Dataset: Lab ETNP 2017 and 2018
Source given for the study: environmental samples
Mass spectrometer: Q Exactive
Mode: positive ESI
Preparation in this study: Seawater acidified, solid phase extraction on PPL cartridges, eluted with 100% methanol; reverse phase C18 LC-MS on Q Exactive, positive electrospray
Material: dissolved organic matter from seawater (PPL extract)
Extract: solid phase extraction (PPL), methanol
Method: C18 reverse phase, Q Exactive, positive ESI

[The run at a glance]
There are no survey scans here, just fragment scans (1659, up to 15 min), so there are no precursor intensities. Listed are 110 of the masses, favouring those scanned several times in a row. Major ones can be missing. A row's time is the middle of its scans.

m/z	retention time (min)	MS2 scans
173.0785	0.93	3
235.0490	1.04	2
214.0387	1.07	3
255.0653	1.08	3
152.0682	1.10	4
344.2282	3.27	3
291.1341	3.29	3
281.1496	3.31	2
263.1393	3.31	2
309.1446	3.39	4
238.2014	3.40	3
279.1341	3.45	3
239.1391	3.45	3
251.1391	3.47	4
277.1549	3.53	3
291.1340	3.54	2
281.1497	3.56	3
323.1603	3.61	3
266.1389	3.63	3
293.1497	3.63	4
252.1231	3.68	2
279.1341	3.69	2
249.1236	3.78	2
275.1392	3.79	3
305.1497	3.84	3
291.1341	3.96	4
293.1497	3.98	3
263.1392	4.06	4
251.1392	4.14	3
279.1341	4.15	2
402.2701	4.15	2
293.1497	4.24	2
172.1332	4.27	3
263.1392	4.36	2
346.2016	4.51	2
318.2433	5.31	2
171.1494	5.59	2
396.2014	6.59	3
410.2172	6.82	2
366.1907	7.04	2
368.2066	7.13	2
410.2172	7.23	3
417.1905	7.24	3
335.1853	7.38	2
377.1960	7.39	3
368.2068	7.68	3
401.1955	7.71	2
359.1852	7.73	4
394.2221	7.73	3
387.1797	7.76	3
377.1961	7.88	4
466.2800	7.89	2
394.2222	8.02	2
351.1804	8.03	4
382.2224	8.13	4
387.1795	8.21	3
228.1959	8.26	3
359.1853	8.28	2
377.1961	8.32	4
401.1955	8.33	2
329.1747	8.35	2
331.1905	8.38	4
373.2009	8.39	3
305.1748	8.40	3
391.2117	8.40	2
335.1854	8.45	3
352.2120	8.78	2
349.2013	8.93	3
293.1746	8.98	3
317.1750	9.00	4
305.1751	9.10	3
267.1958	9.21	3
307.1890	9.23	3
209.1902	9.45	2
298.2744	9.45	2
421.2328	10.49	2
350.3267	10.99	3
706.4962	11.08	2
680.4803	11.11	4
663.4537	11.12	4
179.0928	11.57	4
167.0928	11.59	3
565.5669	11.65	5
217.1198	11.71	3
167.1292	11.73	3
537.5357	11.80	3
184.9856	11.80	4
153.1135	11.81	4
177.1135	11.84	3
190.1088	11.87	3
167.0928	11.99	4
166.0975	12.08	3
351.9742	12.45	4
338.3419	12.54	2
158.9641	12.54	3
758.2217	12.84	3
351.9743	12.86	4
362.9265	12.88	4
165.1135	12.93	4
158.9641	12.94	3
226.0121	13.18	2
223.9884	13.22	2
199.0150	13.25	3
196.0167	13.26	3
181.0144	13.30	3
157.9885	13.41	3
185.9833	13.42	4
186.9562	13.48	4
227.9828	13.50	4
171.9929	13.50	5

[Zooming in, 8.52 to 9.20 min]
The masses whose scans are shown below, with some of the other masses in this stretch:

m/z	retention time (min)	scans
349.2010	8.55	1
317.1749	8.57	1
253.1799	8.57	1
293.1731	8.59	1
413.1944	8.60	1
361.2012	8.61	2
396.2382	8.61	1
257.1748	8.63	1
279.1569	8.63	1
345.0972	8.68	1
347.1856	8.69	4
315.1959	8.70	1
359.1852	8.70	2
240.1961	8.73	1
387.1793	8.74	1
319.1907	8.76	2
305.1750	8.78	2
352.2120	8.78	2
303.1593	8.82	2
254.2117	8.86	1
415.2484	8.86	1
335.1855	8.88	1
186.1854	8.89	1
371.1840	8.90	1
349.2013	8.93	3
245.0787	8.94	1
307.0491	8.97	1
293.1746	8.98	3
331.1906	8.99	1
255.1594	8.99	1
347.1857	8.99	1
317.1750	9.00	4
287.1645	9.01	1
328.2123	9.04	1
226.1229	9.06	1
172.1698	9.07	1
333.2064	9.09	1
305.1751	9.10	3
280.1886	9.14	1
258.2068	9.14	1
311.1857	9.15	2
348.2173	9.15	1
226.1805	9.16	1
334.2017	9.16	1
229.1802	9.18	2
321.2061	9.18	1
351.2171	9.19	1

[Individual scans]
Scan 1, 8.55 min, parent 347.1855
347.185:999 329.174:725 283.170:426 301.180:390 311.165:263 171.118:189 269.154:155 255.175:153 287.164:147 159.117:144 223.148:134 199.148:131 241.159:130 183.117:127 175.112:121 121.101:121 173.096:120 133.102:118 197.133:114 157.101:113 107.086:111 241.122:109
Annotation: Ion formula C20H27O5+; adduct and structure open.
Peak formulas, by exact mass: 107.086: C8H11+; 121.101: C9H13+; 133.102: C10H13+; 157.101: C12H13+ loss of C8H14O5; 159.117: C12H15+ loss of C8H12O5; 171.118: C13H15+ loss of C7H12O5; 173.096: C12H13O+ loss of C8H14O4; 175.112: C12H15O+ loss of C8H12O4; 183.117: C14H15+ loss of C6H12O5; 197.133: C15H17+ loss of C5H10O5; 199.148: C15H19+ loss of C5H8O5; 223.148: C17H19+ loss of C3H8O5; 241.122: C16H17O2+ loss of C4H10O3; 241.159: C17H21O+ loss of C3H6O4; 255.175: C18H23O+ loss of C2H4O4; 269.154: C18H21O2+ loss of C2H6O3; 283.170: C19H23O2+ loss of CH2O2 + H2O; 287.164: C18H23O3+ loss of C2H4O2; 301.180: C19H25O3+ loss of CH2O2; 311.165: C20H23O3+ loss of 2 H2O; 329.174: C20H25O4+ loss of H2O; 347.185: C20H27O5+ precursor

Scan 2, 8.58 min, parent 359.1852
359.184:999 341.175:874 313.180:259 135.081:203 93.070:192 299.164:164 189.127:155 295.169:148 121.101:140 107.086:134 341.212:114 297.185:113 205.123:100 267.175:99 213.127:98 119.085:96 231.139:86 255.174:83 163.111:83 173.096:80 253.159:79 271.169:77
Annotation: Ion formula C21H27O5+; adduct and structure open.
Peak formulas, by exact mass: 93.070: C7H9+; 107.086: C8H11+; 119.085: C9H11+; 121.101: C9H13+; 135.081: C9H11O+; 163.111: C11H15O+ loss of C10H12O4; 173.096: C12H13O+ loss of C9H14O4; 189.127: C13H17O+ loss of C8H10O4; 205.123: C13H17O2+ loss of C8H10O3; 213.127: C15H17O+ loss of C6H10O4; 231.139: C15H19O2+ loss of C6H8O3; 253.159: C18H21O+ loss of C3H6O4; 255.174: C18H23O+ loss of C3H4O4; 267.175: C19H23O+ loss of C2H4O4; 271.169: C18H23O2+ loss of C3H4O3; 295.169: C20H23O2+ loss of CH2O2 + H2O; 297.185: C20H25O2+ loss of CH2O3; 299.164: C19H23O3+ loss of C2H4O2; 313.180: C20H25O3+ loss of CH2O2; 341.175: C21H25O4+ loss of H2O; 359.184: C21H27O5+ precursor

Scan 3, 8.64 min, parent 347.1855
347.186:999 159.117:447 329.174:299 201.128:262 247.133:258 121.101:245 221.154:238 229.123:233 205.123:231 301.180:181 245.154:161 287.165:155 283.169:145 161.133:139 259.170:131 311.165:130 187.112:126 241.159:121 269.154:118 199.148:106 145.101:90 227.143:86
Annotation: Ion formula C20H27O5+; adduct and structure open.
Peak formulas, by exact mass: 121.101: C9H13+; 145.101: C11H13+; 159.117: C12H15+ loss of C8H12O5; 161.133: C12H17+ loss of C8H10O5; 187.112: C13H15O+ loss of C7H12O4; 199.148: C15H19+ loss of C5H8O5; 201.128: C14H17O+ loss of C6H10O4; 205.123: C13H17O2+ loss of C7H10O3; 221.154: C14H21O2+ loss of C6H6O3; 227.143: C16H19O+ loss of C4H8O4; 229.123: C15H17O2+ loss of C5H10O3; 241.159: C17H21O+ loss of C3H6O4; 245.154: C16H21O2+ loss of C4H6O3; 247.133: C15H19O3+ loss of C5H8O2; 259.170: C17H23O2+ loss of C3H4O3; 269.154: C18H21O2+ loss of C2H6O3; 283.169: C19H23O2+ loss of CH2O2 + H2O; 287.165: C18H23O3+ loss of C2H4O2; 301.180: C19H25O3+ loss of CH2O2; 311.165: C20H23O3+ loss of 2 H2O; 329.174: C20H25O4+ loss of H2O; 347.186: C20H27O5+ precursor

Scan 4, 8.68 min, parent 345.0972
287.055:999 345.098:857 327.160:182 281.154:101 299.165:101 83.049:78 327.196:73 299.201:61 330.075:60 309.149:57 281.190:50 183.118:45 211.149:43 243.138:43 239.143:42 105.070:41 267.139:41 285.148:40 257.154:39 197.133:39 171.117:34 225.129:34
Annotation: Best ion formula, uncertain: C18H17O7+.
Peak formulas, by exact mass: 83.049: C5H7O+; 105.070: C8H9+; 183.118: C14H15+ loss of C4H2O7; 287.055: C15H11O6+ loss of C3H6O; 345.098: C18H17O7+ precursor

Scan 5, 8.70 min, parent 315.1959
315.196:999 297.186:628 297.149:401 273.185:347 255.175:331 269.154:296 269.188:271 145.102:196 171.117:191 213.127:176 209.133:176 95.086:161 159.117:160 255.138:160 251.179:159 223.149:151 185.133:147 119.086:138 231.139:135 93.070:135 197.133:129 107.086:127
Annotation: Ion formula C20H27O3+; adduct and structure open.
Peak formulas, by exact mass: 93.070: C7H9+; 95.086: C7H11+; 107.086: C8H11+; 119.086: C9H11+ loss of C11H16O3; 145.102: C11H13+ loss of C9H14O3; 159.117: C12H15+ loss of C8H12O3; 171.117: C13H15+ loss of C7H12O3; 185.133: C14H17+ loss of C6H10O3; 197.133: C15H17+ loss of C5H10O3; 209.133: C16H17+ loss of C4H10O3; 213.127: C15H17O+ loss of C5H10O2; 223.149: C17H19+ loss of C3H8O3; 231.139: C15H19O2+ loss of C5H8O; 251.179: C19H23+ loss of CH2O2 + H2O; 255.138: C17H19O2+ loss of C3H8O; 255.175: C18H23O+ loss of C2H4O2; 269.154: C18H21O2+ loss of C2H6O; 273.185: C18H25O2+ loss of C2H2O; 297.186: C20H25O2+ loss of H2O; 315.196: C20H27O3+ precursor

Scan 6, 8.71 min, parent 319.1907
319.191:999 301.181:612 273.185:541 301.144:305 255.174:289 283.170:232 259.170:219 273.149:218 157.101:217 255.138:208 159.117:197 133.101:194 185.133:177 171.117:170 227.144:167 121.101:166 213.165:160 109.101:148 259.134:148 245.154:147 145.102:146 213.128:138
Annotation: Ion formula C19H27O4+; adduct and structure open.
Peak formulas, by exact mass: 109.101: C8H13+; 121.101: C9H13+ loss of C10H14O4; 133.101: C10H13+ loss of C9H14O4; 145.102: C11H13+ loss of C8H14O4; 157.101: C12H13+ loss of C7H14O4; 159.117: C12H15+ loss of C7H12O4; 171.117: C13H15+ loss of C6H12O4; 185.133: C14H17+ loss of C5H10O4; 213.128: C15H17O+ loss of C4H10O3; 213.165: C16H21+ loss of C3H6O4; 227.144: C16H19O+ loss of C3H8O3; 245.154: C16H21O2+ loss of C3H6O2; 255.138: C17H19O2+; 255.174: C18H23O+ loss of CH2O2 + H2O; 259.134: C16H19O3+ loss of C3H8O; 259.170: C17H23O2+ loss of C2H4O2; 273.149: C17H21O3+ loss of C2H6O; 273.185: C18H25O2+ loss of CH2O2; 283.170: C19H23O2+ loss of 2 H2O; 301.181: C19H25O3+ loss of H2O; 319.191: C19H27O4+ precursor

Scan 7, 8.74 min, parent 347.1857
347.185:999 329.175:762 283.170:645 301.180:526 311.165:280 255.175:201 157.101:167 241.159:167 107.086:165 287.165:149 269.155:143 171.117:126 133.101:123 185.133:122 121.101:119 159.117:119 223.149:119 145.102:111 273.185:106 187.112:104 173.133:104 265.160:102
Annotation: Ion formula C20H27O5+; adduct and structure open.
Peak formulas, by exact mass: 107.086: C8H11+; 121.101: C9H13+; 133.101: C10H13+; 145.102: C11H13+; 157.101: C12H13+ loss of C8H14O5; 159.117: C12H15+ loss of C8H12O5; 171.117: C13H15+ loss of C7H12O5; 173.133: C13H17+ loss of C7H10O5; 185.133: C14H17+ loss of C6H10O5; 187.112: C13H15O+ loss of C7H12O4; 223.149: C17H19+ loss of C3H8O5; 241.159: C17H21O+ loss of C3H6O4; 255.175: C18H23O+ loss of C2H4O4; 265.160: C19H21O+; 273.185: C18H25O2+ loss of C2H2O3; 283.170: C19H23O2+ loss of CH2O2 + H2O; 287.165: C18H23O3+ loss of C2H4O2; 301.180: C19H25O3+ loss of CH2O2; 311.165: C20H23O3+ loss of 2 H2O; 329.175: C20H25O4+ loss of H2O; 347.185: C20H27O5+ precursor

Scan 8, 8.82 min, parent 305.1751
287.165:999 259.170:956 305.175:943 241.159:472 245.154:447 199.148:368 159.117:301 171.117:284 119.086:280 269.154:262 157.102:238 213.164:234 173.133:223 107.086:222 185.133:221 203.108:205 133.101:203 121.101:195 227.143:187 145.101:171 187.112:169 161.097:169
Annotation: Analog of Psilostachyin B (C=C1C(=O)OC2C1CCC(C)=C1CCC(=O)OC12C); mass difference +42.0470, +C3H6. (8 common, 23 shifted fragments) So [M+H]+ of C18H24O4. The formula is firmer than the structure.
Peak formulas, by exact mass: 107.086: C8H11+ loss of C10H14O4; 119.086: C9H11+ loss of C9H14O4; 121.101: C9H13+ loss of C9H12O4; 133.101: C10H13+ loss of C8H12O4; 145.101: C11H13+ loss of C7H12O4; 157.102: C12H13+ loss of C6H12O4; 159.117: C12H15+ loss of C6H10O4; 161.097: C11H13O+ loss of C7H12O3; 171.117: C13H15+ loss of C5H10O4; 173.133: C13H17+ loss of C5H8O4; 185.133: C14H17+ loss of C4H8O4; 187.112: C13H15O+ loss of C5H10O3; 199.148: C15H19+ loss of C3H6O4; 203.108: C13H15O2+ loss of C5H10O2; 213.164: C16H21+ loss of C2H4O4; 227.143: C16H19O+ loss of C2H6O3; 241.159: C17H21O+ loss of CH2O2 + H2O; 245.154: C16H21O2+ loss of C2H4O2; 259.170: C17H23O2+ loss of CH2O2; 269.154: C18H21O2+ loss of 2 H2O; 287.165: C18H23O3+ loss of H2O; 305.175: C18H25O4+ precursor

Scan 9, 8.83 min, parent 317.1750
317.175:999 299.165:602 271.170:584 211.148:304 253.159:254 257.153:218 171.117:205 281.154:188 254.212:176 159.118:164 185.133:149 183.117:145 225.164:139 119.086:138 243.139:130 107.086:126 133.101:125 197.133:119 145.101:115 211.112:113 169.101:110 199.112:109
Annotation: Ion formula C19H25O4+; adduct and structure open.
Peak formulas, by exact mass: 107.086: C8H11+; 119.086: C9H11+ loss of C10H14O4; 133.101: C10H13+ loss of C9H12O4; 145.101: C11H13+ loss of C8H12O4; 159.118: C12H15+ loss of C7H10O4; 169.101: C13H13+ loss of C6H12O4; 171.117: C13H15+ loss of C6H10O4; 183.117: C14H15+ loss of C5H10O4; 185.133: C14H17+ loss of C5H8O4; 197.133: C15H17+ loss of C4H8O4; 199.112: C14H15O+ loss of C5H10O3; 211.112: C15H15O+ loss of C4H10O3; 211.148: C16H19+ loss of C3H6O4; 225.164: C17H21+ loss of C2H4O4; 243.139: C16H19O2+ loss of C3H6O2; 253.159: C18H21O+ loss of CH2O2 + H2O; 257.153: C17H21O2+ loss of C2H4O2; 271.170: C18H23O2+ loss of CH2O2; 281.154: C19H21O2+ loss of 2 H2O; 299.165: C19H23O3+ loss of H2O; 317.175: C19H25O4+ precursor

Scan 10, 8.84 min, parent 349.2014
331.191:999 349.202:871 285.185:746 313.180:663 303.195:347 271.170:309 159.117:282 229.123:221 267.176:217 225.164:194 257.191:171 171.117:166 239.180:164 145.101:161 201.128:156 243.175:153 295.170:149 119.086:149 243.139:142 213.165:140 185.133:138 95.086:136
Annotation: Ion formula C20H29O5+; adduct and structure open.
Peak formulas, by exact mass: 95.086: C7H11+; 119.086: C9H11+; 145.101: C11H13+; 159.117: C12H15+ loss of C8H14O5; 171.117: C13H15+ loss of C7H14O5; 185.133: C14H17+ loss of C6H12O5; 201.128: C14H17O+ loss of C6H12O4; 213.165: C16H21+ loss of C4H8O5; 225.164: C17H21+ loss of C3H8O5; 229.123: C15H17O2+ loss of C5H12O3; 239.180: C18H23+ loss of C2H6O5; 243.139: C16H19O2+ loss of C4H10O3; 243.175: C17H23O+ loss of C3H6O4; 257.191: C18H25O+ loss of C2H4O4; 267.176: C19H23O+; 271.170: C18H23O2+ loss of C2H6O3; 285.185: C19H25O2+ loss of CH2O2 + H2O; 295.170: C20H23O2+ loss of 3 H2O; 303.195: C19H27O3+ loss of CH2O2; 313.180: C20H25O3+ loss of 2 H2O; 331.191: C20H27O4+ loss of H2O; 349.202: C20H29O5+ precursor

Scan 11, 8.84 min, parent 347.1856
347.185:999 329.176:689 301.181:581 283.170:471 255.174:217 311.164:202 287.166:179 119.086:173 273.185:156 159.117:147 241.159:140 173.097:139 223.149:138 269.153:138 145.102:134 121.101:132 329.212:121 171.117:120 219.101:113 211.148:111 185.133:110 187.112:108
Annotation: Ion formula C20H27O5+; adduct and structure open.
Peak formulas, by exact mass: 119.086: C9H11+; 121.101: C9H13+; 145.102: C11H13+; 159.117: C12H15+ loss of C8H12O5; 171.117: C13H15+ loss of C7H12O5; 173.097: C12H13O+ loss of C8H14O4; 185.133: C14H17+ loss of C6H10O5; 187.112: C13H15O+ loss of C7H12O4; 211.148: C16H19+ loss of C4H8O5; 219.101: C13H15O3+ loss of C7H12O2; 223.149: C17H19+ loss of C3H8O5; 241.159: C17H21O+ loss of C3H6O4; 269.153: C18H21O2+ loss of C2H6O3; 273.185: C18H25O2+ loss of C2H2O3; 283.170: C19H23O2+ loss of CH2O2 + H2O; 301.181: C19H25O3+ loss of CH2O2; 311.164: C20H23O3+ loss of 2 H2O; 329.176: C20H25O4+ loss of H2O; 347.185: C20H27O5+ precursor

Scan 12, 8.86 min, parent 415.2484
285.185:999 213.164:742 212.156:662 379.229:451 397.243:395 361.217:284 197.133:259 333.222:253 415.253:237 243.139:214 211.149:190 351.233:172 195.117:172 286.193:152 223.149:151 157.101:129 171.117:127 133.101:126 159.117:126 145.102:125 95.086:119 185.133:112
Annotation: Ion formula C25H35O5+; adduct and structure open.
Peak formulas, by exact mass: 95.086: C7H11+; 133.101: C10H13+; 145.102: C11H13+; 157.101: C12H13+; 159.117: C12H15+; 171.117: C13H15+; 185.133: C14H17+; 195.117: C15H15+; 197.133: C15H17+; 211.149: C16H19+; 212.156: C16H20+•; 213.164: C16H21+; 223.149: C17H19+ loss of C8H16O5; 285.185: C19H25O2+ loss of C6H10O3; 286.193: C19H26O2+•; 333.222: C24H29O+; 351.233: C24H31O2+ loss of CH2O2 + H2O; 361.217: C25H29O2+ loss of 3 H2O; 415.253: C25H35O5+ precursor

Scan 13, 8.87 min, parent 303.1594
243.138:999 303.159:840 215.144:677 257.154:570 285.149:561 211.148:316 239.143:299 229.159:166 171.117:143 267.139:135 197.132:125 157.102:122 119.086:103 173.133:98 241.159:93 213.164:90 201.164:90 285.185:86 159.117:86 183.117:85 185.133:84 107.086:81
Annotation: Ion formula C18H23O4+; adduct and structure open.
Peak formulas, by exact mass: 107.086: C8H11+ loss of C10H12O4; 119.086: C9H11+ loss of C9H12O4; 157.102: C12H13+ loss of C6H10O4; 159.117: C12H15+ loss of C6H8O4; 171.117: C13H15+ loss of C5H8O4; 173.133: C13H17+ loss of C5H6O4; 183.117: C14H15+ loss of C4H8O4; 185.133: C14H17+ loss of C4H6O4; 197.132: C15H17+ loss of C3H6O4; 201.164: C15H21+ loss of C3H2O4; 211.148: C16H19+ loss of C2H4O4; 213.164: C16H21+ loss of C2H2O4; 215.144: C15H19O+ loss of C3H4O3; 229.159: C16H21O+ loss of C2H2O3; 239.143: C17H19O+ loss of CH2O2 + H2O; 241.159: C17H21O+ loss of CH2O3; 243.138: C16H19O2+ loss of C2H4O2; 257.154: C17H21O2+ loss of CH2O2; 267.139: C18H19O2+ loss of 2 H2O; 285.149: C18H21O3+ loss of H2O; 303.159: C18H23O4+ precursor

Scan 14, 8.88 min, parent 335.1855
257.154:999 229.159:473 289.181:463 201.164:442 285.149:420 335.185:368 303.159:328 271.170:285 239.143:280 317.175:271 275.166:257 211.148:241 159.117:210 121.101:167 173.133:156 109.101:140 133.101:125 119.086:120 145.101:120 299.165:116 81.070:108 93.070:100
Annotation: Ion formula C19H27O5+; adduct and structure open.
Peak formulas, by exact mass: 81.070: C6H9+; 93.070: C7H9+; 109.101: C8H13+; 119.086: C9H11+; 121.101: C9H13+; 133.101: C10H13+; 145.101: C11H13+ loss of C8H14O5; 159.117: C12H15+ loss of C7H12O5; 173.133: C13H17+ loss of C6H10O5; 201.164: C15H21+ loss of C4H6O5; 211.148: C16H19+ loss of C3H8O5; 229.159: C16H21O+ loss of C3H6O4; 239.143: C17H19O+; 257.154: C17H21O2+ loss of C2H6O3; 271.170: C18H23O2+ loss of CH2O2 + H2O; 285.149: C18H21O3+; 289.181: C18H25O3+ loss of CH2O2; 299.165: C19H23O3+ loss of 2 H2O; 303.159: C18H23O4+ loss of CH4O; 317.175: C19H25O4+ loss of H2O; 335.185: C19H27O5+ precursor

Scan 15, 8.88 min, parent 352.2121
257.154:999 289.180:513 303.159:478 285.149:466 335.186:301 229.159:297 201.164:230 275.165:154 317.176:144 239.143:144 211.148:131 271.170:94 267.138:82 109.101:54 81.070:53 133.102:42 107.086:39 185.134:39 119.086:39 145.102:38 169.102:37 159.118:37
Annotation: Ion C19H30NO5+, likely [M+NH4]+ of C19H26O5; structure open.
Peak formulas, by exact mass: 81.070: C6H9+; 109.101: C8H13+; 133.102: C10H13+; 201.164: C15H21+ loss of C4H9NO5; 211.148: C16H19+; 229.159: C16H21O+ loss of C3H9NO4; 239.143: C17H19O+; 257.154: C17H21O2+; 267.138: C18H19O2+; 271.170: C18H23O2+; 275.165: C17H23O3+ loss of C2H7NO2; 285.149: C18H21O3+; 289.180: C18H25O3+ loss of CH5NO2; 303.159: C18H23O4+; 317.176: C19H25O4+ loss of H2O + NH3; 335.186: C19H27O5+ loss of NH3

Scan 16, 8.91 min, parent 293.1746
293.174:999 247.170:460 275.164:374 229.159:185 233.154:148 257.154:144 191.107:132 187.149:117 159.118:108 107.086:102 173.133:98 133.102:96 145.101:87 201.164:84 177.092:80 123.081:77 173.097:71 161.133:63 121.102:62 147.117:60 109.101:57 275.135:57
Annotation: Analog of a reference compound (CC(C(=O)O)=C1CCC2(C)CCC(=O)C(C)C2C1=O); mass difference +28.0313, +C2H4. (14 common, 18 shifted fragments) That gives C17H24O4 ([M+H]+). The formula is firmer than the structure.
Peak formulas, by exact mass: 107.086: C8H11+ loss of C9H14O4; 109.101: C8H13+ loss of C9H12O4; 121.102: C9H13+ loss of C8H12O4; 123.081: C8H11O+ loss of C9H14O3; 133.102: C10H13+ loss of C7H12O4; 145.101: C11H13+ loss of C6H12O4; 147.117: C11H15+ loss of C6H10O4; 159.118: C12H15+ loss of C5H10O4; 161.133: C12H17+ loss of C5H8O4; 173.097: C12H13O+ loss of C5H12O3; 173.133: C13H17+ loss of C4H8O4; 177.092: C11H13O2+ loss of C6H12O2; 187.149: C14H19+ loss of C3H6O4; 191.107: C12H15O2+ loss of C5H10O2; 201.164: C15H21+ loss of C2H4O4; 229.159: C16H21O+ loss of CH2O2 + H2O; 233.154: C15H21O2+ loss of C2H4O2; 247.170: C16H23O2+ loss of CH2O2; 257.154: C17H21O2+ loss of 2 H2O; 275.164: C17H23O3+ loss of H2O; 293.174: C17H25O4+ precursor

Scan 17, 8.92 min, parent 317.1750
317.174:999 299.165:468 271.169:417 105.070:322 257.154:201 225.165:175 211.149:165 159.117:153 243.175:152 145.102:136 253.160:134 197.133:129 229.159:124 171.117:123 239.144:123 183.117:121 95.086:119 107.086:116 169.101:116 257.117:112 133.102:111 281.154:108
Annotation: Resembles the [M+H]+ spectrum of Psilostachyin B (C=C1C(=O)OC2C1CCC(C)=C1CCC(=O)OC12C, m/z 263.1278); the precursor differs by +C4H6. 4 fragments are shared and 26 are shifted. So [M+H]+ of C19H24O4. The scaffold is a hypothesis.
Peak formulas, by exact mass: 105.070: C8H9+; 107.086: C8H11+; 133.102: C10H13+ loss of C9H12O4; 145.102: C11H13+ loss of C8H12O4; 159.117: C12H15+ loss of C7H10O4; 169.101: C13H13+ loss of C6H12O4; 171.117: C13H15+ loss of C6H10O4; 183.117: C14H15+ loss of C5H10O4; 197.133: C15H17+ loss of C4H8O4; 211.149: C16H19+ loss of C3H6O4; 225.165: C17H21+ loss of C2H4O4; 229.159: C16H21O+ loss of C3H4O3; 239.144: C17H19O+ loss of C2H6O3; 243.175: C17H23O+ loss of C2H2O3; 253.160: C18H21O+ loss of CH2O2 + H2O; 257.117: C16H17O3+ loss of C3H8O; 257.154: C17H21O2+ loss of C2H4O2; 271.169: C18H23O2+ loss of CH2O2; 281.154: C19H21O2+ loss of 2 H2O; 299.165: C19H23O3+ loss of H2O; 317.174: C19H25O4+ precursor

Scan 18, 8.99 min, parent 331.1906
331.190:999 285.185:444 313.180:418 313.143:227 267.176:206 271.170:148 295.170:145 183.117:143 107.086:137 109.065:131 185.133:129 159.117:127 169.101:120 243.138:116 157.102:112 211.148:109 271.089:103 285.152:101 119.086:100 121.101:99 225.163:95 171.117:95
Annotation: Ion formula C20H27O4+; adduct and structure open.
Peak formulas, by exact mass: 107.086: C8H11+; 109.065: C7H9O+; 119.086: C9H11+; 121.101: C9H13+; 157.102: C12H13+ loss of C8H14O4; 159.117: C12H15+ loss of C8H12O4; 169.101: C13H13+ loss of C7H14O4; 171.117: C13H15+ loss of C7H12O4; 183.117: C14H15+ loss of C6H12O4; 185.133: C14H17+ loss of C6H10O4; 211.148: C16H19+ loss of C4H8O4; 243.138: C16H19O2+ loss of C4H8O2; 267.176: C19H23O+ loss of CH2O2 + H2O; 271.170: C18H23O2+ loss of C2H4O2; 285.185: C19H25O2+ loss of CH2O2; 295.170: C20H23O2+ loss of 2 H2O; 313.180: C20H25O3+ loss of H2O; 331.190: C20H27O4+ precursor

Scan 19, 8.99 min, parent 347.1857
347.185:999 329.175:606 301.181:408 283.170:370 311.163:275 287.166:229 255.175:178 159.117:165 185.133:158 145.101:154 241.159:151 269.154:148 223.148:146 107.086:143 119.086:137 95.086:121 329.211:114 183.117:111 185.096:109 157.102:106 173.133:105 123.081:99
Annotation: Ion formula C20H27O5+; adduct and structure open.
Peak formulas, by exact mass: 95.086: C7H11+; 107.086: C8H11+; 119.086: C9H11+; 123.081: C8H11O+; 145.101: C11H13+; 157.102: C12H13+ loss of C8H14O5; 159.117: C12H15+ loss of C8H12O5; 173.133: C13H17+ loss of C7H10O5; 183.117: C14H15+ loss of C6H12O5; 185.096: C13H13O+ loss of C7H14O4; 185.133: C14H17+ loss of C6H10O5; 223.148: C17H19+ loss of C3H8O5; 241.159: C17H21O+ loss of C3H6O4; 255.175: C18H23O+ loss of C2H4O4; 269.154: C18H21O2+ loss of C2H6O3; 283.170: C19H23O2+ loss of CH2O2 + H2O; 301.181: C19H25O3+ loss of CH2O2; 329.175: C20H25O4+ loss of H2O; 347.185: C20H27O5+ precursor

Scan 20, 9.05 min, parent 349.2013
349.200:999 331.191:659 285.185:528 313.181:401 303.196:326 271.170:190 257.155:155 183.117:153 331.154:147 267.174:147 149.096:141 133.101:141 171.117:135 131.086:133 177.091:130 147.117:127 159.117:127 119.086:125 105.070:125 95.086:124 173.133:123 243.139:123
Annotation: Ion formula C20H29O5+; adduct and structure open.
Peak formulas, by exact mass: 95.086: C7H11+; 105.070: C8H9+; 119.086: C9H11+; 131.086: C10H11+; 133.101: C10H13+; 147.117: C11H15+; 149.096: C10H13O+; 159.117: C12H15+ loss of C8H14O5; 171.117: C13H15+ loss of C7H14O5; 173.133: C13H17+ loss of C7H12O5; 177.091: C11H13O2+ loss of C9H16O3; 183.117: C14H15+ loss of C6H14O5; 243.139: C16H19O2+ loss of C4H10O3; 257.155: C17H21O2+ loss of C3H8O3; 267.174: C19H23O+; 271.170: C18H23O2+ loss of C2H6O3; 285.185: C19H25O2+ loss of CH2O2 + H2O; 303.196: C19H27O3+ loss of CH2O2; 313.181: C20H25O3+ loss of 2 H2O; 331.191: C20H27O4+ loss of H2O; 349.200: C20H29O5+ precursor

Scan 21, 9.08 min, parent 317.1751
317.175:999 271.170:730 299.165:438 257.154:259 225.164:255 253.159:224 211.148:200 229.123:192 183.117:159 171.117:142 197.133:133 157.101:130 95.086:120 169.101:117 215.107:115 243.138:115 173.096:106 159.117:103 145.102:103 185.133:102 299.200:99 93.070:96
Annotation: Ion C19H25O4+, likely [M+H]+ of C19H24O4; structure open.
Peak formulas, by exact mass: 93.070: C7H9+; 95.086: C7H11+; 145.102: C11H13+ loss of C8H12O4; 157.101: C12H13+ loss of C7H12O4; 159.117: C12H15+ loss of C7H10O4; 169.101: C13H13+ loss of C6H12O4; 171.117: C13H15+ loss of C6H10O4; 173.096: C12H13O+ loss of C7H12O3; 183.117: C14H15+ loss of C5H10O4; 185.133: C14H17+ loss of C5H8O4; 197.133: C15H17+ loss of C4H8O4; 211.148: C16H19+ loss of C3H6O4; 215.107: C14H15O2+ loss of C5H10O2; 225.164: C17H21+ loss of C2H4O4; 229.123: C15H17O2+ loss of C4H8O2; 243.138: C16H19O2+ loss of C3H6O2; 253.159: C18H21O+ loss of CH2O2 + H2O; 257.154: C17H21O2+ loss of C2H4O2; 271.170: C18H23O2+ loss of CH2O2; 299.165: C19H23O3+ loss of H2O; 317.175: C19H25O4+ precursor

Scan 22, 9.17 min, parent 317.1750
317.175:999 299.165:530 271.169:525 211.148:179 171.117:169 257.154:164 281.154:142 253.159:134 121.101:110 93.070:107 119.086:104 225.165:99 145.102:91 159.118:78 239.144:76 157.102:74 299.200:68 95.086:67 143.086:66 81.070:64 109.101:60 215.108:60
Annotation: Ion formula C19H25O4+; adduct and structure open.
Peak formulas, by exact mass: 81.070: C6H9+; 93.070: C7H9+; 95.086: C7H11+; 109.101: C8H13+; 119.086: C9H11+ loss of C10H14O4; 121.101: C9H13+ loss of C10H12O4; 143.086: C11H11+ loss of C8H14O4; 145.102: C11H13+ loss of C8H12O4; 157.102: C12H13+ loss of C7H12O4; 159.118: C12H15+ loss of C7H10O4; 171.117: C13H15+ loss of C6H10O4; 211.148: C16H19+ loss of C3H6O4; 215.108: C14H15O2+ loss of C5H10O2; 225.165: C17H21+ loss of C2H4O4; 239.144: C17H19O+ loss of C2H6O3; 253.159: C18H21O+ loss of CH2O2 + H2O; 257.154: C17H21O2+ loss of C2H4O2; 271.169: C18H23O2+ loss of CH2O2; 281.154: C19H21O2+ loss of 2 H2O; 299.165: C19H23O3+ loss of H2O; 317.175: C19H25O4+ precursor

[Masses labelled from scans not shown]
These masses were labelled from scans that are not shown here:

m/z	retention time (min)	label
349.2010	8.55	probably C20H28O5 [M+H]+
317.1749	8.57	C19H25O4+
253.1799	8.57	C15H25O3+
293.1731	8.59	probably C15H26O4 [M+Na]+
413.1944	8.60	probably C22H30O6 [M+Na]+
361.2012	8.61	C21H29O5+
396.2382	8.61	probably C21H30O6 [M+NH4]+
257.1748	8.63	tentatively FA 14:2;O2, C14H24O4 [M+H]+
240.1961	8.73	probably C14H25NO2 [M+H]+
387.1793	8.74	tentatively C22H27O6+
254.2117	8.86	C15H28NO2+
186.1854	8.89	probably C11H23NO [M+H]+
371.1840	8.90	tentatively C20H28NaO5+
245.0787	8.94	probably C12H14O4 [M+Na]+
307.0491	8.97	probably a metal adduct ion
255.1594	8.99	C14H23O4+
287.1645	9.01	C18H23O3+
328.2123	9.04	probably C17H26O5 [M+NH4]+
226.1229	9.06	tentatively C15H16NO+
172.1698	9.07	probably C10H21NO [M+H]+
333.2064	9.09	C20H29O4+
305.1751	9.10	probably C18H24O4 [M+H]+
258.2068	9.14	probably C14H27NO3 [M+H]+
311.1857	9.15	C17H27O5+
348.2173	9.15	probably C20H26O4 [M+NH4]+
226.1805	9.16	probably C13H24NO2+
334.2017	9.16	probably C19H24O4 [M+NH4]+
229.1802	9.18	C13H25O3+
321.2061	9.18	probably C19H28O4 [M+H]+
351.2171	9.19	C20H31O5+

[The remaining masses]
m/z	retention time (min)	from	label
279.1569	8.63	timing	probably [M+Na]+ of the molecule that gives 257.1748 (tentatively FA 14:2;O2)
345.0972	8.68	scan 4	tentatively C18H17O7+
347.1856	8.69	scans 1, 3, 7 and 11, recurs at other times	C20H27O5+ (perhaps background, or a peak's tail)
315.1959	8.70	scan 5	C20H27O3+
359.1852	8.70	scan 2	C21H27O5+
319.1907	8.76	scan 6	C19H27O4+
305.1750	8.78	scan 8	probably C18H24O4 [M+H]+
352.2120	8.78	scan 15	probably C19H26O5 [M+NH4]+
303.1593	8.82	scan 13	C18H23O4+
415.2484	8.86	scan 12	C25H35O5+
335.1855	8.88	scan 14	C19H27O5+
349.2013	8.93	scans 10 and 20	C20H29O5+
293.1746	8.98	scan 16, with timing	probably [M+H-H2O]+ of the molecule that gives 328.2123 (C17H26O5)
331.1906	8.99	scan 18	C20H27O4+
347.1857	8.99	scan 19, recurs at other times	C20H27O5+ (perhaps background, or a peak's tail)
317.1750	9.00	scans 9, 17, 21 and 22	probably C19H24O4 [M+H]+
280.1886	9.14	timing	probably [M+Na]+ of the molecule that gives 258.2068 (C14H27NO3)

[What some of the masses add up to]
- At 8.63 min, 2 masses probably come from one molecule, tentatively FA 14:2;O2 (C14H24O4): 257.1748 [M+H]+ and 279.1569 [M+Na]+.
- At 9.04 min, 2 masses probably come from one molecule, C17H26O5: 328.2123 [M+NH4]+ and 293.1746 [M+H-H2O]+.
- At 9.14 min, 2 masses probably come from one molecule, C14H27NO3: 258.2068 [M+H]+ and 280.1886 [M+Na]+.